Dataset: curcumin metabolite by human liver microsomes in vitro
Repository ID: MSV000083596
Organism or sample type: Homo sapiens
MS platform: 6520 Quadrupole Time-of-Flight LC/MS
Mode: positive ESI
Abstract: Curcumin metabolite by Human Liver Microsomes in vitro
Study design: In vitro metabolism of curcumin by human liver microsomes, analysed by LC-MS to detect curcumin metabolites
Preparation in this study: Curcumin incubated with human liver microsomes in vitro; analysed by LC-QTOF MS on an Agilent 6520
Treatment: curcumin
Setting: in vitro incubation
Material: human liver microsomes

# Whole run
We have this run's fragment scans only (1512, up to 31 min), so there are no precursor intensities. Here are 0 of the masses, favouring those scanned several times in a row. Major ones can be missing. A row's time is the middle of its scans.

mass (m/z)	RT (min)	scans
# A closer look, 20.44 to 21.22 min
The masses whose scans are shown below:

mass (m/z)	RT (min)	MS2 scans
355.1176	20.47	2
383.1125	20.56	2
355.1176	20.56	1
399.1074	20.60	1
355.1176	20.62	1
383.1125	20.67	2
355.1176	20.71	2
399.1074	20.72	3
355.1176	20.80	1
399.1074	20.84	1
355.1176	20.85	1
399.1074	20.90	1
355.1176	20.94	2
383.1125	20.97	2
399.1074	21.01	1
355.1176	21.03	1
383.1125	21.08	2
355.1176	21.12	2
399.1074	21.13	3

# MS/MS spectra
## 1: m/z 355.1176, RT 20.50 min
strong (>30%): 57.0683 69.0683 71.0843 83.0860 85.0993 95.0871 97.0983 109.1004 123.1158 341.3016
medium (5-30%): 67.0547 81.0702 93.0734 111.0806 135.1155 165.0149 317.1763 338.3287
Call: Fragments with one fitting formula: 123.1158 C9H15+, 111.0806 C7H11O+, 109.1004 C8H13+, 83.0860 C6H11+, 81.0702 C6H9+, 67.0547 C5H7+.

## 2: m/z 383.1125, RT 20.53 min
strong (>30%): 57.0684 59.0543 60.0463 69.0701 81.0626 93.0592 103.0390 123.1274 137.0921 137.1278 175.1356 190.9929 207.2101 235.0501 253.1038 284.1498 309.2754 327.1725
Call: Fragments with one fitting formula: 103.0390 C4H7O3+, 69.0701 C5H9+.

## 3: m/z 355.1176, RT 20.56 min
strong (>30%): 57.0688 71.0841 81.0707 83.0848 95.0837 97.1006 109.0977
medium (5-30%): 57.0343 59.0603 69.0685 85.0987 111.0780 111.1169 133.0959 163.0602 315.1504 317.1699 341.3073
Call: Fragments with one fitting formula: 133.0959 C5H13N2O2+, 111.1169 C8H15+, 97.1006 C7H13+, 83.0848 C6H11+, 59.0603 C2H7N2+, 57.0688 C4H9+, 57.0343 C3H5O+.

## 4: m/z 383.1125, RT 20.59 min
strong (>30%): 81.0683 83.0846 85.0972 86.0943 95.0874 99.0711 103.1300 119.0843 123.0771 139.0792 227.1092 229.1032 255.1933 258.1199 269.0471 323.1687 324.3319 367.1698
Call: Fragments with one fitting formula: 119.0843 C9H11+, 83.0846 C6H11+.

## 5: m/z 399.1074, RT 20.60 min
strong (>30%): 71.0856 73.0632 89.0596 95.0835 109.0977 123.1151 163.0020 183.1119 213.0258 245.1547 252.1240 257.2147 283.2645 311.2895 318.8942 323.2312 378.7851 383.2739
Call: Fragments with one fitting formula: 89.0596 C4H9O2+, 71.0856 C5H11+. Often a marker: 89.0596 (polyethylene glycol unit); isomers are possible.

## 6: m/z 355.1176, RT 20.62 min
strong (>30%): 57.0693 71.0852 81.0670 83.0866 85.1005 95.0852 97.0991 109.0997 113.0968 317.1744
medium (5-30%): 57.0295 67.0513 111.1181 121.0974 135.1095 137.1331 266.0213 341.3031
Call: Tentative composition C20H19O6+.

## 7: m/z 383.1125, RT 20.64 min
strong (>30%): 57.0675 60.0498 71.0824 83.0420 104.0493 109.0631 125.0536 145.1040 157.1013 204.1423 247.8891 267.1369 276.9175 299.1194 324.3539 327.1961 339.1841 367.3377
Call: Tentative composition C21H19O7+. Some main peaks are unassigned, so the spectrum may be mixed.

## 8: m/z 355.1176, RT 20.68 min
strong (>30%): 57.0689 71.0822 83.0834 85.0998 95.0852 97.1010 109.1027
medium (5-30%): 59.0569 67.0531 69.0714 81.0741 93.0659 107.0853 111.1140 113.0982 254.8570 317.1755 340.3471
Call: Tentative composition C20H19O6+. Some main peaks are unassigned, so the spectrum may be mixed.

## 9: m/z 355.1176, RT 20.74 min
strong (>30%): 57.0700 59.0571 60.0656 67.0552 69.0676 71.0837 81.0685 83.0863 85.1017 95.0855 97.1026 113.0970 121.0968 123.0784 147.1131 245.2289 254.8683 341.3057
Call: Tentative composition C20H19O6+. Some main peaks are unassigned, so the spectrum may be mixed.

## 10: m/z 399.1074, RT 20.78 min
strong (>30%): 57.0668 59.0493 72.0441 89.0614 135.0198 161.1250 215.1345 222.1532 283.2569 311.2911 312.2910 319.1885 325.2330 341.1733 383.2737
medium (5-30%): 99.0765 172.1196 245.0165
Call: Fragments with one fitting formula: 72.0441 C3H6NO+, 59.0493 C3H7O+.

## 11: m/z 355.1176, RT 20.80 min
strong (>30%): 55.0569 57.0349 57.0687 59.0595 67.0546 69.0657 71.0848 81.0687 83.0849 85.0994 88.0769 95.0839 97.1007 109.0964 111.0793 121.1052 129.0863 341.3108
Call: Tentative composition C20H19O6+. Some main peaks are unassigned, so the spectrum may be mixed.

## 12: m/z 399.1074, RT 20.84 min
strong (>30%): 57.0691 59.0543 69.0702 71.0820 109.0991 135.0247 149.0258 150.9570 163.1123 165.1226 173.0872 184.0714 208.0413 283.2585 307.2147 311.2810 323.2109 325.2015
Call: Fragments with one fitting formula: 165.1226 C6H17N2O3+, 163.1123 C11H15O+, 69.0702 C5H9+, 57.0691 C4H9+.

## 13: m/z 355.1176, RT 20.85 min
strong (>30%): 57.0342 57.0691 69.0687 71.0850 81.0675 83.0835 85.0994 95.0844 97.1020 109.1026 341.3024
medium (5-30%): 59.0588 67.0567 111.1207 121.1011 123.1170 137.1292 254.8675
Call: Tentative composition C20H19O6+.

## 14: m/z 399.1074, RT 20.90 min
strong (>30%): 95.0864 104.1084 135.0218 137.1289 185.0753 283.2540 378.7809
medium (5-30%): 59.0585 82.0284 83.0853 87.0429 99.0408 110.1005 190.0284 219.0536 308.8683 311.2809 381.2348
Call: Fragments with one fitting formula: 87.0429 C4H7O2+, 83.0853 C6H11+, 82.0284 C4H4NO+.

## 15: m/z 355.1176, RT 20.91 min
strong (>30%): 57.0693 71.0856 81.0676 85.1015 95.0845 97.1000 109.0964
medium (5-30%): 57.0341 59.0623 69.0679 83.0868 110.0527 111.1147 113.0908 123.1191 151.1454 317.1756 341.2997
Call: Tentative composition C20H19O6+.

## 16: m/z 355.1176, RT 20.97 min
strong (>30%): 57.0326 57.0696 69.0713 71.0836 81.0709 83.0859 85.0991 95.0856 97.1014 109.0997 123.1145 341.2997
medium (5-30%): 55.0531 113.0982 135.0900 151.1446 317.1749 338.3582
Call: Fragments with one fitting formula: 97.1014 C7H13+, 95.0856 C7H11+, 83.0859 C6H11+, 57.0696 C4H9+, 57.0326 C3H5O+, 55.0531 C4H7+.

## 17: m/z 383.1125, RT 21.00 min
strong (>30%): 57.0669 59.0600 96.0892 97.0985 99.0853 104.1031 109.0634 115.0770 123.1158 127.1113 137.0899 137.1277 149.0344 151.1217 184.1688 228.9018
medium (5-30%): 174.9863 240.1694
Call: Tentative composition C21H19O7+. Some main peaks are unassigned, so the spectrum may be mixed.

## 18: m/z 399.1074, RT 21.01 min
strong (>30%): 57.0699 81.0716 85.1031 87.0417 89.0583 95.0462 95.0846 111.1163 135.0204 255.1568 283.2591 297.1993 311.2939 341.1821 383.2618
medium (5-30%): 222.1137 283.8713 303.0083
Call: Fragments with one fitting formula: 111.1163 C8H15+, 95.0846 C7H11+, 57.0699 C4H9+.

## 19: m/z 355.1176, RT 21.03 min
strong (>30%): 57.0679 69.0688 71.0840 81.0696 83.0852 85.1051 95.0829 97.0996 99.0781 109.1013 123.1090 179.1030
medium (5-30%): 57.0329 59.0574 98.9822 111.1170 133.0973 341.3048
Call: Tentative composition C20H19O6+. A better scan would help confirm this. Some main peaks are unassigned, so the spectrum may be mixed.

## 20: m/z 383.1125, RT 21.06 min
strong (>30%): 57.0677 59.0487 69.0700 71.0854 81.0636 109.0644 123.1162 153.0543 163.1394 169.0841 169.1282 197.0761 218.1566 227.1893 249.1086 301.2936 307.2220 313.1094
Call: Fragments with one fitting formula: 123.1162 C9H15+, 71.0854 C5H11+, 69.0700 C5H9+, 59.0487 C3H7O+.

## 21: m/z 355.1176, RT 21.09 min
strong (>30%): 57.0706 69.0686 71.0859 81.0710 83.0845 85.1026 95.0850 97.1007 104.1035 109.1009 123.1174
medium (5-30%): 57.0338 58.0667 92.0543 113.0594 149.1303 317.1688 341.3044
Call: Tentative composition C20H19O6+.

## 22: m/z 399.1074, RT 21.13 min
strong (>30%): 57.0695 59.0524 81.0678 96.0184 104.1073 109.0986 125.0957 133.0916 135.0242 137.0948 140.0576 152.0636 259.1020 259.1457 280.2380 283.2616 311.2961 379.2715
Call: Fragments with one fitting formula: 104.1073 C5H14NO+, 96.0184 C3H2N3O+, 57.0695 C4H9+. Often a marker: 104.1073 (choline); isomers are possible.

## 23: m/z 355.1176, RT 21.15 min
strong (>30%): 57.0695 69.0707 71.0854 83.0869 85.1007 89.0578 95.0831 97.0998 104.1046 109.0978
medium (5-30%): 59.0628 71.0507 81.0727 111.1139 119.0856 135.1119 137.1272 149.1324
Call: Tentative composition C20H19O6+. Some main peaks are unassigned, so the spectrum may be mixed.

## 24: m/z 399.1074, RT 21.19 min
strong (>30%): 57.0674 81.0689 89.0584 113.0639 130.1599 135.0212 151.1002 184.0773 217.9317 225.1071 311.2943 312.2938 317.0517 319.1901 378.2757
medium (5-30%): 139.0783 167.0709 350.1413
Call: Fragments with one fitting formula: 167.0709 C9H11O3+, 81.0689 C6H9+.

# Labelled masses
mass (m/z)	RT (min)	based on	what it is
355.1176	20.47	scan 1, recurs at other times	unknown (perhaps background, or a peak's tail)
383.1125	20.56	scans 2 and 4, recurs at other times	unknown (perhaps background, or a peak's tail)
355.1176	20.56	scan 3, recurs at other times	unknown (perhaps background, or a peak's tail)
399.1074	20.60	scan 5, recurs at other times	unknown (perhaps background, or a peak's tail)
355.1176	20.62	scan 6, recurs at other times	tentatively C20H19O6+ (perhaps background, or a peak's tail)
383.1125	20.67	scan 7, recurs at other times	tentatively C21H19O7+ (the spectrum may be mixed) (perhaps background, or a peak's tail)
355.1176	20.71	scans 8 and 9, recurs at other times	tentatively C20H19O6+ (the spectrum may be mixed) (perhaps background, or a peak's tail)
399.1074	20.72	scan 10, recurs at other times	unknown (perhaps background, or a peak's tail)
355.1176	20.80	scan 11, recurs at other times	tentatively C20H19O6+ (the spectrum may be mixed) (perhaps background, or a peak's tail)
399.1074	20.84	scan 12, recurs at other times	unknown (perhaps background, or a peak's tail)
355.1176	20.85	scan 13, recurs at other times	tentatively C20H19O6+ (perhaps background, or a peak's tail)
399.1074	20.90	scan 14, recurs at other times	unknown (perhaps background, or a peak's tail)
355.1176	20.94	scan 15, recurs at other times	tentatively C20H19O6+ (perhaps background, or a peak's tail)
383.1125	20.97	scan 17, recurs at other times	tentatively C21H19O7+ (the spectrum may be mixed) (perhaps background, or a peak's tail)
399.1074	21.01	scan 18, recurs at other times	unknown (perhaps background, or a peak's tail)
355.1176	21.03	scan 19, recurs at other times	tentatively C20H19O6+ (the spectrum may be mixed) (perhaps background, or a peak's tail)
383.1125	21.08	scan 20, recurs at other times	unknown (perhaps background, or a peak's tail)
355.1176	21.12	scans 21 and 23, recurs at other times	tentatively C20H19O6+ (perhaps background, or a peak's tail)
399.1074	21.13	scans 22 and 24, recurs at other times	unknown (perhaps background, or a peak's tail)